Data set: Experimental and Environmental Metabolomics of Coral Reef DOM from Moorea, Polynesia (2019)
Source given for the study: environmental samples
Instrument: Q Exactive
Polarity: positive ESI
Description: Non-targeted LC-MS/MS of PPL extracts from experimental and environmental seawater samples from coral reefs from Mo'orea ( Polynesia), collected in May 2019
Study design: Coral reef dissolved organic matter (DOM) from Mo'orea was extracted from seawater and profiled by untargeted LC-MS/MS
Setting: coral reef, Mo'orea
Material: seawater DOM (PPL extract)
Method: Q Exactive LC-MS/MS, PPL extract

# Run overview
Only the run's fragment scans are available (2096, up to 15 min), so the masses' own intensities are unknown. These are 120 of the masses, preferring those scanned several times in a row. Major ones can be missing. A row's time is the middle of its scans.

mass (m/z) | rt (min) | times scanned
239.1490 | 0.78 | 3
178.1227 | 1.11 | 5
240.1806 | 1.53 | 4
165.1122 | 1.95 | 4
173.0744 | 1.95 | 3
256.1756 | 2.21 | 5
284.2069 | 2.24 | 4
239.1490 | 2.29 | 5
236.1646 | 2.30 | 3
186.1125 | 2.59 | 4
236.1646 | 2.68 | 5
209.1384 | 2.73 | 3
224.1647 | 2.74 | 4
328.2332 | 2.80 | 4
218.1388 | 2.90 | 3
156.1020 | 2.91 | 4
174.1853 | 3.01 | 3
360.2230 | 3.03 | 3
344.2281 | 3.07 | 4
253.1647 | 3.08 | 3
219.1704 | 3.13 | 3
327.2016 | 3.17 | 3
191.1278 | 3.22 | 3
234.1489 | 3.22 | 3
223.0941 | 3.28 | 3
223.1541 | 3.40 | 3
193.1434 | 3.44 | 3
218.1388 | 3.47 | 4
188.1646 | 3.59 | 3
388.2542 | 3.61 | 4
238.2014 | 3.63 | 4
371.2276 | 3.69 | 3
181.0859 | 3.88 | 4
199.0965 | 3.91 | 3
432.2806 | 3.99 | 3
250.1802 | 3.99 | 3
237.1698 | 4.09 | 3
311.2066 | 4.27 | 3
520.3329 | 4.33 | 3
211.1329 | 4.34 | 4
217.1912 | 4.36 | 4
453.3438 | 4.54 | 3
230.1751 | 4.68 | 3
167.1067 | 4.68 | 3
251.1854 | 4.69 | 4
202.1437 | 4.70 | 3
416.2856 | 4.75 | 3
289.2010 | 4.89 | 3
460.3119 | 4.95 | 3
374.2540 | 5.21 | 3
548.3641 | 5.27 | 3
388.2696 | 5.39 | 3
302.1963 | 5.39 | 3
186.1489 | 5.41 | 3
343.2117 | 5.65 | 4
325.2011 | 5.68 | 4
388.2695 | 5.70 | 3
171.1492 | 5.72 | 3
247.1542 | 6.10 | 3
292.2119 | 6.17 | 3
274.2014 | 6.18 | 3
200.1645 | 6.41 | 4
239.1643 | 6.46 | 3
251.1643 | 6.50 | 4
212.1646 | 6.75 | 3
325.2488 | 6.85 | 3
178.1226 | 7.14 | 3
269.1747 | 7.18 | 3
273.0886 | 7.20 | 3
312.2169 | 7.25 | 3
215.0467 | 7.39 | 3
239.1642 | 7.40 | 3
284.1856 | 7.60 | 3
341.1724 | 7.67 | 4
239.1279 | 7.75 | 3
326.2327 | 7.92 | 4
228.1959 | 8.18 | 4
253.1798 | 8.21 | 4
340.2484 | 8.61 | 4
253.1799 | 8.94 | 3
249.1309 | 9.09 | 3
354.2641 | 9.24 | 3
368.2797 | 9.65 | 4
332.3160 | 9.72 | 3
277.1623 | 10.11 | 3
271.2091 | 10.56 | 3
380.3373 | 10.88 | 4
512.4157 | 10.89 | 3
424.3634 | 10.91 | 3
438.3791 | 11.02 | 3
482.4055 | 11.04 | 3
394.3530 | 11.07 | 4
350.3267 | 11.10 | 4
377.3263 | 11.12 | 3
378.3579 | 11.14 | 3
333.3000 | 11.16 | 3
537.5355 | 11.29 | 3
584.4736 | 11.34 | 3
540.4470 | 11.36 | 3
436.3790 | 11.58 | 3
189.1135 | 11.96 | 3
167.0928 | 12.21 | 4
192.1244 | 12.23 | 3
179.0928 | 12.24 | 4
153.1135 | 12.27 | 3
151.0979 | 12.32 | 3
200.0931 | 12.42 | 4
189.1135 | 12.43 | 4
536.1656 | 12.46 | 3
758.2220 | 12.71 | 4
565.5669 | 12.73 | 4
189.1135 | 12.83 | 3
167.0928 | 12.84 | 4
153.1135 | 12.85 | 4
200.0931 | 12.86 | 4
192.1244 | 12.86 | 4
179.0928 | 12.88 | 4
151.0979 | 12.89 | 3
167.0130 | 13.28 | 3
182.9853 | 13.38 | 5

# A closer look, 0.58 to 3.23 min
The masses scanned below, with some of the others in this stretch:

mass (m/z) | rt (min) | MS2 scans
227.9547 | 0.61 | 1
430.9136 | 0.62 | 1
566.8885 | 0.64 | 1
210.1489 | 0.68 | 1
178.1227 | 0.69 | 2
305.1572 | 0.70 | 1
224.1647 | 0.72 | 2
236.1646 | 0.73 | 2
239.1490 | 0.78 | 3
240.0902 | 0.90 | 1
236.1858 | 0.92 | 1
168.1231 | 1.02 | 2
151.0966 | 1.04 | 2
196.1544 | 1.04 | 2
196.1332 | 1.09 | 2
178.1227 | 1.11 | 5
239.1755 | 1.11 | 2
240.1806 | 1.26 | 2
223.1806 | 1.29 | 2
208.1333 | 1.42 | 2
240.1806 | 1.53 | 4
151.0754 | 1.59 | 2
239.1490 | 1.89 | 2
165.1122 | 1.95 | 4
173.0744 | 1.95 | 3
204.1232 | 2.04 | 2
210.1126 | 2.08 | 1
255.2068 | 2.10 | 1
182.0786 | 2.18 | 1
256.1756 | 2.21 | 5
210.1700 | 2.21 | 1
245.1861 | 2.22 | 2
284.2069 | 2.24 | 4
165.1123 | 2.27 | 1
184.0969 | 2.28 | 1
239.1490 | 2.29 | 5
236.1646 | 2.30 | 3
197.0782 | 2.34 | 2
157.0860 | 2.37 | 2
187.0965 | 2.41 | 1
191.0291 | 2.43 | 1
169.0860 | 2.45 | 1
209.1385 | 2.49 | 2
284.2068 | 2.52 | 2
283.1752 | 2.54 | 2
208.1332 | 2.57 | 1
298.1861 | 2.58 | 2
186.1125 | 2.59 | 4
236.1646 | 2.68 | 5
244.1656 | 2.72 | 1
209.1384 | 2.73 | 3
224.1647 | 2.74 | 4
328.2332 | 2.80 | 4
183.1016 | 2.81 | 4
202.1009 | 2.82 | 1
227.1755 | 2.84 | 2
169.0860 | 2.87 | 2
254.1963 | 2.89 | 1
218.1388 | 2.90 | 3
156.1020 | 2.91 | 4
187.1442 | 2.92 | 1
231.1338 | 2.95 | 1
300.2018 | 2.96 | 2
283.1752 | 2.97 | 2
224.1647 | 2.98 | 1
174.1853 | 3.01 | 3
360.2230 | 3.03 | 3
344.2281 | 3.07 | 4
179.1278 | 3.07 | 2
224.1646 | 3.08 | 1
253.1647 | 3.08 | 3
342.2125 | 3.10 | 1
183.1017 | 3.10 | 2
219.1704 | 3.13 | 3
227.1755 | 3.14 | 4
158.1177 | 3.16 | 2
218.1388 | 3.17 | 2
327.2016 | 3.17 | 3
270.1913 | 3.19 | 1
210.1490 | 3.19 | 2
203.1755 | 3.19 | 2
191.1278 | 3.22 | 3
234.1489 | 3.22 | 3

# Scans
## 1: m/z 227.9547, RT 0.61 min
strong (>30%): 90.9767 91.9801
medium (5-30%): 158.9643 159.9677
Reads as inorganic or metal-containing ion. Estimated probability 0.80.

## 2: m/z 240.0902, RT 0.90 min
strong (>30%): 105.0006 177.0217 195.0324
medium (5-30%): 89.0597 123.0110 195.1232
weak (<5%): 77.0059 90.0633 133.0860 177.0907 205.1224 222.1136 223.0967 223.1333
Best ion formula, uncertain: C8H18NO5S+. Estimated probability 0.66.
Fragment ions: 195.0324 C6H11O5S+ (C2H7N lost); 177.0217 C6H9O4S+; 123.0110 C3H7O3S+ (C5H11NO2 lost); 105.0006 C3H5O2S+ (C5H13NO3 lost); 89.0597 C4H9O2+ (C4H9NO3S lost)

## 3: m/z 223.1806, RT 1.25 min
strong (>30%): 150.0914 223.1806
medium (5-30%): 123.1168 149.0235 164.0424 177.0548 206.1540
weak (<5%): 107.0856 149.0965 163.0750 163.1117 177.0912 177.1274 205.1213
C13H23N2O+; most likely C13H22N2O as [M+H]+. No structure assigned. Estimated probability 0.83.
Fragment ions: 223.1806 C13H23N2O+ precursor; 206.1540 C13H20NO+ (NH3 lost); 177.1274 C12H17O+ (CH6N2 lost); 163.1117 C11H15O+ (C2H8N2 lost); 150.0914 C9H12NO+ (C4H11N lost); 149.0965 C10H13O+ (C3H10N2 lost); 123.1168 C9H15+ (C4H8N2O lost); 107.0856 C8H11+ (C5H12N2O lost)

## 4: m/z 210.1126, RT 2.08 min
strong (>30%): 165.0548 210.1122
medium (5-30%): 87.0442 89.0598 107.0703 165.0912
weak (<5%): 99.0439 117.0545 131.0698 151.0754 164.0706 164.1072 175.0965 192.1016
Composition C11H16NO3+; not identified further. Estimated probability 1.00.
Fragment ions: 210.1122 C11H16NO3+ precursor; 192.1016 C11H14NO2+ (H2O lost); 165.0912 C10H13O2+ (CH3NO lost); 165.0548 C9H9O3+ (C2H7N lost); 107.0703 C4H11O3+ (C7H5N lost); 87.0442 C4H7O2+ (C7H9NO lost)

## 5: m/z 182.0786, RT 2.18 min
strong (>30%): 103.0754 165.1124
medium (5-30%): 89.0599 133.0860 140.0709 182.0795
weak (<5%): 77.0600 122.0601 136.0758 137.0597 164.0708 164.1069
Best ion formula, uncertain: C7H13NNaO3+. This spectrum alone may not be enough to confirm it. Estimated probability 0.68.
Fragment ions: 182.0795 C7H13NNaO3+ precursor; 140.0709 C7H10NO2+; 133.0860 C6H13O3+ (CNNa lost); 103.0754 C5H11O2+ (C2H2NNaO lost); 89.0599 C4H9O2+ (C3H4NNaO lost)

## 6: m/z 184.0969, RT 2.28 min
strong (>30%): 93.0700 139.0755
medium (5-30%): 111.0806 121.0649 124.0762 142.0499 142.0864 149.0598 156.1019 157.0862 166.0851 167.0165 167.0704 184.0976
Composition C9H14NO3+; not identified further. Estimated probability 0.99.
Fragment ions: 184.0976 C9H14NO3+ precursor; 167.0704 C9H11O3+ (NH3 lost); 157.0862 C8H13O3+ (HCN lost); 156.1019 C8H14NO2+ (CO lost); 149.0598 C9H9O2+ (H2O + NH3 lost); 142.0864 C7H12NO2+ (C2H2O lost); 142.0499 C6H8NO3+ (C3H6 lost); 139.0755 C8H11O2+ (CH3NO lost); 124.0762 C7H10NO+ (C2H4O2 lost); 121.0649 C8H9O+ (CH5NO2 lost); 111.0806 C7H11O+ (C2H3NO2 lost); 93.0700 C7H9+ (C2H5NO3 lost)

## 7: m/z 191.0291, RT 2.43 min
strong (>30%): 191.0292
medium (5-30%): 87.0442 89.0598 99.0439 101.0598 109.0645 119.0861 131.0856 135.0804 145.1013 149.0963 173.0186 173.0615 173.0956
Precursor loses H2O to 173.0186.

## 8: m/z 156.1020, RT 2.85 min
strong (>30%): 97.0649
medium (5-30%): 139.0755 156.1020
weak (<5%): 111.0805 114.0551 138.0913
Composition C8H14NO2+; not identified further. Estimated probability 1.00.
Fragment ions: 156.1020 C8H14NO2+ precursor; 139.0755 C8H11O2+ (NH3 lost); 97.0649 C6H9O+ (C2H5NO lost)

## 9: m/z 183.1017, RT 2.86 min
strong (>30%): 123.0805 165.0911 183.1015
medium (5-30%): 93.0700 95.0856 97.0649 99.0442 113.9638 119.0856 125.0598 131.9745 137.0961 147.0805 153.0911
Composition C10H15O3+; not identified further. Estimated probability 1.00.
Fragment ions: 183.1015 C10H15O3+ precursor; 165.0911 C10H13O2+ (H2O lost); 153.0911 C9H13O2+ (CH2O lost); 147.0805 C10H11O+ (2 H2O lost); 137.0961 C9H13O+ (CH2O2 lost); 125.0598 C7H9O2+ (C3H6O lost); 123.0805 C8H11O+ (C2H4O2 lost); 119.0856 C9H11+ (CH2O2 + H2O lost); 99.0442 C5H7O2+ (C5H8O lost); 97.0649 C6H9O+ (C4H6O2 lost); 95.0856 C7H11+ (C3H4O3 lost); 93.0700 C7H9+ (C3H6O3 lost)

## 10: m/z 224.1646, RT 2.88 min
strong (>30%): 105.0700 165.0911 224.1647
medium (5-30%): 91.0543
Composition C13H22NO2+; not identified further. Estimated probability 1.00.
Fragment ions: 224.1647 C13H22NO2+ precursor; 165.0911 C10H13O2+ (C3H9N lost); 105.0700 C8H9+ (C5H13NO2 lost); 91.0543 C7H7+ (C6H15NO2 lost)

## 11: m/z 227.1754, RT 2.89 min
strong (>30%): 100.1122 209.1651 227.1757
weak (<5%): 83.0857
Composition C12H23N2O2+; not identified further. Estimated probability 1.00.
Fragment ions: 227.1757 C12H23N2O2+ precursor; 209.1651 C12H21N2O+ (H2O lost); 100.1122 C6H14N+ (C6H9NO2 lost)

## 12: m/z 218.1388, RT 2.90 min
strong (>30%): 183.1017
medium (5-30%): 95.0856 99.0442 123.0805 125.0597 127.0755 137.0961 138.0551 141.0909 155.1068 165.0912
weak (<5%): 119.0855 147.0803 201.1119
C10H20NO4+; most likely C10H16O4 as [M+NH4]+. No structure assigned. Estimated probability 0.97.
Fragment ions: 183.1017 C10H15O3+ (H2O + NH3 lost); 165.0912 C10H13O2+ (2 H2O + NH3 lost); 155.1068 C9H15O2+ (CH5NO2 lost); 141.0909 C8H13O2+ (C2H7NO2 lost); 137.0961 C9H13O+; 127.0755 C7H11O2+ (C3H9NO2 lost); 125.0597 C7H9O2+; 123.0805 C8H11O+; 119.0855 C9H11+; 99.0442 C5H7O2+ (C5H13NO2 lost); 95.0856 C7H11+ (C3H9NO4 lost)
Candidates for C10H16O4 [M+NH4]+, with the chance of each: 6,9-dioxo-decanoic acid, CC(=O)CCC(=O)CCCCC(=O)O 0.12; none of these 0.88

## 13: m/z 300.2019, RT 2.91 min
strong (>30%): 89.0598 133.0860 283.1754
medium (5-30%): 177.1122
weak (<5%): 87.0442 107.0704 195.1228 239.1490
Hexaethylene glycol, OCCOCCOCCOCCOCCOCCO; C12H26O7, [M+NH4]+. No standard was run. Estimated probability 0.95. Likely class: Organooxygen compounds.
Fragment ions: 283.1754 C12H27O7+ (NH3 lost); 195.1228 C8H19O5+ (C4H11NO2 lost); 133.0860 C6H13O3+; 89.0598 C4H9O2+
Candidates for C12H26O7 [M+NH4]+, with the chance of each: Hexaethylene glycol, OCCOCCOCCOCCOCCOCCO 0.95; none of these 0.05

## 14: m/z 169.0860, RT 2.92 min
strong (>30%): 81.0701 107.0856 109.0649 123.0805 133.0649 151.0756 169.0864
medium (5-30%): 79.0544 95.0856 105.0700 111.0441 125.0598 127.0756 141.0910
C9H13O3+; most likely C9H12O3 as [M+H]+. No structure assigned. Estimated probability 0.78.
Fragment ions: 169.0864 C9H13O3+ precursor; 151.0756 C9H11O2+ (H2O lost); 141.0910 C8H13O2+ (CO lost); 133.0649 C9H9O+ (2 H2O lost); 127.0756 C7H11O2+ (C2H2O lost); 125.0598 C7H9O2+ (C2H4O lost); 123.0805 C8H11O+ (CH2O2 lost); 111.0441 C6H7O2+ (C3H6O lost); 109.0649 C7H9O+ (C2H4O2 lost); 107.0856 C8H11+ (CH2O3 lost); 105.0700 C8H9+ (CH2O2 + H2O lost); 95.0856 C7H11+ (C2H2O3 lost); 81.0701 C6H9+ (C3H4O3 lost); 79.0544 C6H7+ (C3H6O3 lost)
Candidates for C9H12O3 [M+H]+, with the chance of each: 3-methyl-2-(3-oxobutyl)-2H-furan-5-one, CC(=O)CCC1OC(=O)C=C1C 0.08; 3,5-dimethyl-5-(2-oxopropyl)furan-2-one, CC(=O)CC1(C)C=C(C)C(=O)O1 0.05; CC(=O)CCC1=C(C)COC1=O (in silico) 0.04; none of these 0.83

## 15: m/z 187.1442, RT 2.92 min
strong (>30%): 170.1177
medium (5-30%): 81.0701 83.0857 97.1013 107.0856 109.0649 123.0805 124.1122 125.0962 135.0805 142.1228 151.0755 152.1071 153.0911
Composition C9H19N2O2+; not identified further. Estimated probability 1.00.
Fragment ions: 170.1177 C9H16NO2+ (NH3 lost); 152.1071 C9H14NO+ (H2O + NH3 lost); 142.1228 C8H16NO+ (CH3NO lost); 125.0962 C8H13O+ (CH6N2O lost); 124.1122 C8H14N+ (CH5NO2 lost); 123.0805 C8H11O+; 109.0649 C7H9O+; 107.0856 C8H11+; 97.1013 C7H13+ (C2H6N2O2 lost); 83.0857 C6H11+ (C3H8N2O2 lost); 81.0701 C6H9+ (C3H10N2O2 lost)
Candidates for C9H18N2O2 [M+H]+, with the chance of each: nonanediamide, NC(=O)CCCCCCCC(N)=O 0.37; none of these 0.63

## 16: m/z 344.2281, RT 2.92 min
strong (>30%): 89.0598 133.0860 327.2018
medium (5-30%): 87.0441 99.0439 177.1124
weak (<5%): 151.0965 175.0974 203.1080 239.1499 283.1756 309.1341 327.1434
heptaethylene glycol, OCCOCCOCCOCCOCCOCCOCCO; C14H30O8, [M+NH4]+. No standard was run. Estimated probability 0.95. Likely class: Organooxygen compounds.
Fragment ions: 327.2018 C14H31O8+ (NH3 lost); 177.1124 C8H17O4+; 133.0860 C6H13O3+; 99.0439 C5H7O2+; 89.0598 C4H9O2+; 87.0441 C4H7O2+
Candidates for C14H30O8 [M+NH4]+, with the chance of each: heptaethylene glycol, OCCOCCOCCOCCOCCOCCOCCO 0.95; none of these 0.05

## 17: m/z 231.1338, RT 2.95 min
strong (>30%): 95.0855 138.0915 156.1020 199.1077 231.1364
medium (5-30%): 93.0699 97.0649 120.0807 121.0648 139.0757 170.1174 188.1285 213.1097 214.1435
Ranked ion formulas (unconfirmed): C10H19N2O4+, score 0.39. Precursor loses CH4O to 199.1077, HNCO to 188.1285, C2H5NO2 to 156.1020. Small ions: 170.1174 C9H16NO2+, 156.1020 C8H14NO2+, 139.0757 C8H11O2+, 138.0915 C8H12NO+, 121.0648 C8H9O+, 97.0649 C6H9O+, 95.0855 C7H11+, 93.0699 C7H9+.

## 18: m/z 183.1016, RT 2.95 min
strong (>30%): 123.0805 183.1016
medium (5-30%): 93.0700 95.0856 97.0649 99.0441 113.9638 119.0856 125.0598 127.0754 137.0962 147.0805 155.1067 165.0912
Composition C10H15O3+; not identified further. Estimated probability 1.00.
Fragment ions: 183.1016 C10H15O3+ precursor; 165.0912 C10H13O2+ (H2O lost); 155.1067 C9H15O2+ (CO lost); 147.0805 C10H11O+ (2 H2O lost); 137.0962 C9H13O+ (CH2O2 lost); 127.0754 C7H11O2+ (C3H4O lost); 125.0598 C7H9O2+ (C3H6O lost); 123.0805 C8H11O+ (C2H4O2 lost); 119.0856 C9H11+ (CH2O2 + H2O lost); 99.0441 C5H7O2+ (C5H8O lost); 97.0649 C6H9O+ (C4H6O2 lost); 95.0856 C7H11+ (C3H4O3 lost); 93.0700 C7H9+ (C3H6O3 lost)

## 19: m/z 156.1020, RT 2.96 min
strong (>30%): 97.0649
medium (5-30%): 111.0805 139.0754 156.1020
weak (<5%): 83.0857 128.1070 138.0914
Composition C8H14NO2+; not identified further. Estimated probability 1.00.
Fragment ions: 156.1020 C8H14NO2+ precursor; 139.0754 C8H11O2+ (NH3 lost); 111.0805 C7H11O+ (CH3NO lost); 97.0649 C6H9O+ (C2H5NO lost); 83.0857 C6H11+ (C2H3NO2 lost)

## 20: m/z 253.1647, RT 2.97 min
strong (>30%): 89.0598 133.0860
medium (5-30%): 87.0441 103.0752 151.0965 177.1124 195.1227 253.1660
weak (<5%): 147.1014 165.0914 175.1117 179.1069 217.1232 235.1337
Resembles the [M+H]+ spectrum of Tetraethyleneglycol monobutyl ether (CCCCOCCOCCOCCOCCO, m/z 251.1853); the precursor differs by +O -CH2. Ion C11H25O6+, neutral C11H24O6. The formula is firmer than the structure.
Fragment ions: 253.1660 C11H25O6+ precursor; 195.1227 C8H19O5+ (C3H6O lost); 177.1124 C8H17O4+ (C3H8O2 lost); 151.0965 C6H15O4+ (C5H10O2 lost); 147.1014 C7H15O3+ (C4H10O3 lost); 133.0860 C6H13O3+ (C5H12O3 lost); 103.0752 C5H11O2+ (C6H14O4 lost); 89.0598 C4H9O2+ (C7H16O4 lost); 87.0441 C4H7O2+

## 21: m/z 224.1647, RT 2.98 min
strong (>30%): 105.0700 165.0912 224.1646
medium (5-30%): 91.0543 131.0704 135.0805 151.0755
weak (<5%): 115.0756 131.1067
Composition C13H22NO2+; not identified further. Estimated probability 1.00.
Fragment ions: 224.1646 C13H22NO2+ precursor; 165.0912 C10H13O2+ (C3H9N lost); 151.0755 C9H11O2+ (C4H11N lost); 135.0805 C9H11O+ (C4H11NO lost); 105.0700 C8H9+ (C5H13NO2 lost); 91.0543 C7H7+ (C6H15NO2 lost)

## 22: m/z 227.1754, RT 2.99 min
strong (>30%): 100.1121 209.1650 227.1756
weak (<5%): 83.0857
Composition C12H23N2O2+; not identified further. Estimated probability 1.00.
Fragment ions: 227.1756 C12H23N2O2+ precursor; 209.1650 C12H21N2O+ (H2O lost); 100.1121 C6H14N+ (C6H9NO2 lost)

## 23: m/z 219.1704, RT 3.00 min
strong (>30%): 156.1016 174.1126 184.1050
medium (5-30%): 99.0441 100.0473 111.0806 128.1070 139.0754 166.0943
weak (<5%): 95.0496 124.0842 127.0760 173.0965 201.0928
C10H23N2O3+; most likely C10H19NO3 as [M+NH4]+. No structure assigned. Estimated probability 0.79.
Fragment ions: 174.1126 C8H16NO3+ (C2H7N lost); 156.1016 C8H14NO2+; 128.1070 C7H14NO+ (C3H9NO2 lost); 127.0760 C7H11O2+; 111.0806 C7H11O+; 99.0441 C5H7O2+; 95.0496 C6H7O+

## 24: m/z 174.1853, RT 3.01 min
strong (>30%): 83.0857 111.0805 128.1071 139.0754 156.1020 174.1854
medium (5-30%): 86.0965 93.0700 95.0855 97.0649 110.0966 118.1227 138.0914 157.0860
Composition C10H24NO+; not identified further. Much of the strong signal is not assigned to this ion.

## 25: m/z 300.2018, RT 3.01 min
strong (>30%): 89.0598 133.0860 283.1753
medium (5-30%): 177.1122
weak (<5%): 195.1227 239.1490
Hexaethylene glycol, OCCOCCOCCOCCOCCOCCO; C12H26O7, [M+NH4]+. No standard was run. Estimated probability 0.95. Likely class: Organooxygen compounds.
Fragment ions: 283.1753 C12H27O7+ (NH3 lost); 239.1490 C10H23O6+ (C2H7NO lost); 195.1227 C8H19O5+ (C4H11NO2 lost); 133.0860 C6H13O3+; 89.0598 C4H9O2+
Candidates for C12H26O7 [M+NH4]+, with the chance of each: Hexaethylene glycol, OCCOCCOCCOCCOCCOCCO 0.95; none of these 0.05

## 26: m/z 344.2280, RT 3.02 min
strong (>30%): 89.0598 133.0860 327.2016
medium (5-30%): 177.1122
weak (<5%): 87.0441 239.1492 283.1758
heptaethylene glycol, OCCOCCOCCOCCOCCOCCOCCO; C14H30O8, [M+NH4]+. No standard was run. Estimated probability 0.96.
Fragment ions: 327.2016 C14H31O8+ (NH3 lost); 177.1122 C8H17O4+; 133.0860 C6H13O3+; 89.0598 C4H9O2+; 87.0441 C4H7O2+
Candidates for C14H30O8 [M+NH4]+, with the chance of each: heptaethylene glycol, OCCOCCOCCOCCOCCOCCOCCO 0.96; none of these 0.04

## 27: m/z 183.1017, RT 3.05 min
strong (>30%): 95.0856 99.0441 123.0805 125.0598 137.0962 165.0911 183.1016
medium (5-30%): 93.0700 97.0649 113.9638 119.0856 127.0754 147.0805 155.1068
Composition C10H15O3+; not identified further. Estimated probability 1.00.
Fragment ions: 183.1016 C10H15O3+ precursor; 165.0911 C10H13O2+ (H2O lost); 155.1068 C9H15O2+ (CO lost); 147.0805 C10H11O+ (2 H2O lost); 137.0962 C9H13O+ (CH2O2 lost); 127.0754 C7H11O2+ (C3H4O lost); 125.0598 C7H9O2+ (C3H6O lost); 123.0805 C8H11O+ (C2H4O2 lost); 119.0856 C9H11+ (CH2O2 + H2O lost); 99.0441 C5H7O2+ (C5H8O lost); 97.0649 C6H9O+ (C4H6O2 lost); 95.0856 C7H11+ (C3H4O3 lost); 93.0700 C7H9+ (C3H6O3 lost)

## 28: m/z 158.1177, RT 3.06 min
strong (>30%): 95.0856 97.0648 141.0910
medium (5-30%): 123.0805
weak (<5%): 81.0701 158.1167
Composition C8H16NO2+; not identified further. Estimated probability 1.00.
Fragment ions: 158.1167 C8H16NO2+ precursor; 141.0910 C8H13O2+ (NH3 lost); 123.0805 C8H11O+ (H2O + NH3 lost); 97.0648 C6H9O+ (C2H7NO lost); 95.0856 C7H11+ (CH5NO2 lost); 81.0701 C6H9+ (C2H7NO2 lost)

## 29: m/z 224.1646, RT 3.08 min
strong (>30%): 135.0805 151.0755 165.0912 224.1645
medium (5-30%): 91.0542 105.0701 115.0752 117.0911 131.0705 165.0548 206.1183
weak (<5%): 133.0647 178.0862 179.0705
Composition C13H22NO2+; not identified further. Estimated probability 0.97.
Fragment ions: 224.1645 C13H22NO2+ precursor; 165.0912 C10H13O2+ (C3H9N lost); 151.0755 C9H11O2+ (C4H11N lost); 135.0805 C9H11O+ (C4H11NO lost); 117.0911 C6H13O2+ (C7H9N lost); 115.0752 C6H11O2+ (C7H11N lost); 105.0701 C8H9+ (C5H13NO2 lost); 91.0542 C7H7+ (C6H15NO2 lost)

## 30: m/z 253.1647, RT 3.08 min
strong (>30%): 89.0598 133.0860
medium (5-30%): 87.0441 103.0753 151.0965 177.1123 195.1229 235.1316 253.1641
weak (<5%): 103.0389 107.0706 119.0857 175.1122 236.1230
C11H25O6+; most likely C11H24O6 as [M+H]+. No structure assigned. Estimated probability 0.94. Likely class: Organooxygen compounds.
Fragment ions: 253.1641 C11H25O6+ precursor; 195.1229 C8H19O5+ (C3H6O lost); 177.1123 C8H17O4+ (C3H8O2 lost); 151.0965 C6H15O4+ (C5H10O2 lost); 133.0860 C6H13O3+ (C5H12O3 lost); 103.0753 C5H11O2+ (C6H14O4 lost); 103.0389 C4H7O3+; 89.0598 C4H9O2+ (C7H16O4 lost); 87.0441 C4H7O2+

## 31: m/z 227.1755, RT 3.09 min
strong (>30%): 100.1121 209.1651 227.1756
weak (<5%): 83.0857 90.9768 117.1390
Composition C12H23N2O2+; not identified further. Estimated probability 1.00.
Fragment ions: 227.1756 C12H23N2O2+ precursor; 209.1651 C12H21N2O+ (H2O lost); 100.1121 C6H14N+ (C6H9NO2 lost); 83.0857 C6H11+ (C6H12N2O2 lost)

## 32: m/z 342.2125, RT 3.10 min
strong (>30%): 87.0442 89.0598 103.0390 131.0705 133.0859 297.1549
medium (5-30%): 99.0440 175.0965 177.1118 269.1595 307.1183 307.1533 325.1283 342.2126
C14H32NO8+; most likely C14H28O8 as [M+NH4]+. No structure assigned. Estimated probability 0.90.
Fragment ions: 342.2126 C14H32NO8+ precursor; 297.1549 C12H25O8+ (C2H7N lost); 269.1595 C11H25O7+ (C3H7NO lost); 177.1118 C8H17O4+ (C6H15NO4 lost); 175.0965 C8H15O4+; 133.0859 C6H13O3+; 131.0705 C6H11O3+; 103.0390 C4H7O3+; 99.0440 C5H7O2+; 89.0598 C4H9O2+; 87.0442 C4H7O2+
Candidates for C14H28O8 [M+NH4]+, with the chance of each: CCOC(=O)COCCOCCOCCOCCOCCO 0.13; formylmethyl hexaethylene glycol, O=CCOCCOCCOCCOCCOCCOCCO 0.09; none of these 0.78

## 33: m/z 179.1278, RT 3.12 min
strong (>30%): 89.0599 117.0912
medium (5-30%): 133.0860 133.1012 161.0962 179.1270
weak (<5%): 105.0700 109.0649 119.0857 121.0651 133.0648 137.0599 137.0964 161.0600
Tentatively 2-[2-(2-Ethoxyethoxy)ethoxy]ethanol, CCOCCOCCOCCO or a related isomer (C8H18O4, [M+H]+). Estimated probability 0.56.
Fragment ions: 179.1270 C8H19O4+ precursor; 133.0860 C6H13O3+ (C2H6O lost); 117.0912 C6H13O2+ (C2H6O2 lost); 89.0599 C4H9O2+ (C4H10O2 lost)
Candidates for C8H18O4 [M+H]+, with the chance of each: 2-[2-(2-Ethoxyethoxy)ethoxy]ethanol, CCOCCOCCOCCO 0.28; none of these 0.72

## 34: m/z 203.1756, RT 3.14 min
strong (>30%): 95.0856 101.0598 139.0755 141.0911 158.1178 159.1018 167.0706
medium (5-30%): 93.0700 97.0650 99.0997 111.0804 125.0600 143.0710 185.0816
Precursor loses C2H7N to 158.1178. Small ions: 158.1178 C8H16NO2+, 101.0598 C5H9O2+, 95.0856 C7H11+.

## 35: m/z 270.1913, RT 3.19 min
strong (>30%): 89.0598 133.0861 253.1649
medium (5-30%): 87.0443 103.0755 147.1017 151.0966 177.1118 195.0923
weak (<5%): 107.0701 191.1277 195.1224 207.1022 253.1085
C11H28NO6+; most likely C11H24O6 as [M+NH4]+. No structure assigned. Estimated probability 0.97.
Fragment ions: 253.1649 C11H25O6+ (NH3 lost); 177.1118 C8H17O4+; 151.0966 C6H15O4+ (C5H13NO2 lost); 147.1017 C7H15O3+; 133.0861 C6H13O3+; 103.0755 C5H11O2+; 89.0598 C4H9O2+; 87.0443 C4H7O2+
Candidates for C11H24O6 [M+NH4]+, with the chance of each: CC(CO)OCCOCCOCCOCCO (in silico) 0.10; CC(O)COCCOCCOCCOCCO 0.10; 2,5,8,11,14-Pentaoxahexadecan-16-ol, COCCOCCOCCOCCOCCO 0.07; none of these 0.73

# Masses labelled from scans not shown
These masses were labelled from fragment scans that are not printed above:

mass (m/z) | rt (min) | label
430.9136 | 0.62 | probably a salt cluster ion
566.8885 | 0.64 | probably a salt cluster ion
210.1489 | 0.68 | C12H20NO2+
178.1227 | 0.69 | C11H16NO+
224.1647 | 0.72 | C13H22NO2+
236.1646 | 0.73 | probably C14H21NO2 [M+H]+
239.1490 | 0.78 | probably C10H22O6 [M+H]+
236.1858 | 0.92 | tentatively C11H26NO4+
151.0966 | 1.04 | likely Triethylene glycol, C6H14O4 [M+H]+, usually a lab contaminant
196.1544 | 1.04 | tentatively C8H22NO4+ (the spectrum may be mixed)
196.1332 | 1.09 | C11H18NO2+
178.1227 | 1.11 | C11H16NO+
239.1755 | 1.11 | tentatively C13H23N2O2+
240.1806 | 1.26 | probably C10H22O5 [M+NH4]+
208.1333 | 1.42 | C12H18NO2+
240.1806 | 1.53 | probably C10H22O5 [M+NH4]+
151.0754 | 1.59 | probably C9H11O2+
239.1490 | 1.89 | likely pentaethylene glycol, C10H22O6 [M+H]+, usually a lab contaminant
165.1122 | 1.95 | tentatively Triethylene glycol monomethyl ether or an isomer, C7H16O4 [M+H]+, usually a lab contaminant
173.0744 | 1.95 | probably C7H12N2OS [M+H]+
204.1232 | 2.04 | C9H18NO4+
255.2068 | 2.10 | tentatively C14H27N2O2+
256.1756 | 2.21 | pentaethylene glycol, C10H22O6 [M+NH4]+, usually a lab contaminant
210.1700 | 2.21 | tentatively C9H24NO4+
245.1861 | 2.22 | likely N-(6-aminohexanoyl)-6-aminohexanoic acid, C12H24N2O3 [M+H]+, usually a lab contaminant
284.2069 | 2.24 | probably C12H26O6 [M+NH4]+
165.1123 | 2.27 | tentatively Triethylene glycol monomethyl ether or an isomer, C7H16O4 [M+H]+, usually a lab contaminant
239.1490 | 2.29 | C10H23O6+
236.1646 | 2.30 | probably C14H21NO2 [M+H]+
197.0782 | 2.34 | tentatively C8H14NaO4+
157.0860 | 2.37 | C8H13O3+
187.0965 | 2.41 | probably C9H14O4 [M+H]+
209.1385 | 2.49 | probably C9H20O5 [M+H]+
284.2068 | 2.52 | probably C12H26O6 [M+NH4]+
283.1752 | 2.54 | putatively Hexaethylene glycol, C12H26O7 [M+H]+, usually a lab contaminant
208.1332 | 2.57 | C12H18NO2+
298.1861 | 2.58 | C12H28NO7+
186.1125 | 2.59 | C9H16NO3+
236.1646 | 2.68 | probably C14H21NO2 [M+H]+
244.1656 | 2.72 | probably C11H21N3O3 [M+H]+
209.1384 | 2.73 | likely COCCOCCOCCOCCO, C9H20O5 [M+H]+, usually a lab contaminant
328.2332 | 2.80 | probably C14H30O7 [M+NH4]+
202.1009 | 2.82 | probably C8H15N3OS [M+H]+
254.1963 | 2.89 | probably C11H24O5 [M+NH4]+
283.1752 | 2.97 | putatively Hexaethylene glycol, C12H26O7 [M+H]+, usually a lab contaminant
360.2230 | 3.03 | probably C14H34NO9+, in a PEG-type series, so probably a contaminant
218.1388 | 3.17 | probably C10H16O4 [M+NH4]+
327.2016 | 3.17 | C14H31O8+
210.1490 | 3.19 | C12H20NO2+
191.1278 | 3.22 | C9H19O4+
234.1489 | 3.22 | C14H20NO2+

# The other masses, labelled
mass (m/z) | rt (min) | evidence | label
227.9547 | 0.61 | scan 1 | probably an inorganic or metal-containing ion
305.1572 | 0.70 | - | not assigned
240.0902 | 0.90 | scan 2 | tentatively C8H18NO5S+
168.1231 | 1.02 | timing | probably [M+NH4]+ of the molecule that gives 151.0966 (likely Triethylene glycol), usually a lab contaminant
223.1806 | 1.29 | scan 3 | probably C13H22N2O [M+H]+
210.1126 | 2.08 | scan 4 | C11H16NO3+
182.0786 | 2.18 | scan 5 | tentatively C7H13NNaO3+
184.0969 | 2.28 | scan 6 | C9H14NO3+
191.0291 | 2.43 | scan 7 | not assigned
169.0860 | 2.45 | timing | probably [M+H-H2O]+ of the molecule that gives 187.0965 (C9H14O4)
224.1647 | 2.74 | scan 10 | C13H22NO2+
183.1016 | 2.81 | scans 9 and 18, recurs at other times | C10H15O3+ (perhaps background, or a peak's tail)
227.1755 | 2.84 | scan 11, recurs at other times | C12H23N2O2+ (perhaps background, or a peak's tail)
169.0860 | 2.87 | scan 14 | probably C9H12O3 [M+H]+
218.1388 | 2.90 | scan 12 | probably C10H16O4 [M+NH4]+
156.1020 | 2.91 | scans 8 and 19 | C8H14NO2+
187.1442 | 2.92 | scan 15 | C9H19N2O2+
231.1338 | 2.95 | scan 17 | not assigned
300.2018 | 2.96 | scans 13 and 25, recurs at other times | Hexaethylene glycol, C12H26O7 [M+NH4]+, usually a lab contaminant (perhaps background, or a peak's tail)
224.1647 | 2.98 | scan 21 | C13H22NO2+
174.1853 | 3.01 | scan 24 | probably C10H24NO+ (the spectrum may be mixed)
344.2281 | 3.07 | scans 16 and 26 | heptaethylene glycol, C14H30O8 [M+NH4]+, usually a lab contaminant
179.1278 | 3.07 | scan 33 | tentatively 2-[2-(2-Ethoxyethoxy)ethoxy]ethanol or an isomer, C8H18O4 [M+H]+, usually a lab contaminant
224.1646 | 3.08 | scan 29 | C13H22NO2+
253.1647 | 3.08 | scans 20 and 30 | probably C11H24O6 [M+H]+
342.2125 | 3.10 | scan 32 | probably C14H28O8 [M+NH4]+
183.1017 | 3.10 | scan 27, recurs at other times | C10H15O3+ (perhaps background, or a peak's tail)
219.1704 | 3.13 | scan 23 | probably C10H19NO3 [M+NH4]+
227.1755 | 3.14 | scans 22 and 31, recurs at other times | C12H23N2O2+ (perhaps background, or a peak's tail)
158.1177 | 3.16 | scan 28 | C8H16NO2+
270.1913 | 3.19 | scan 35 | probably C11H24O6 [M+NH4]+, in a PEG-type series, so probably a contaminant
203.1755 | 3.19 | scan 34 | not assigned

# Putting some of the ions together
- At 1.04 min, 2 masses probably come from one molecule, likely Triethylene glycol (C6H14O4), usually a lab contaminant: 151.0966 [M+H]+ and 168.1231 [M+NH4]+.
- At 2.41 min, 2 masses probably come from one molecule, C9H14O4: 187.0965 [M+H]+ and 169.0860 [M+H-H2O]+.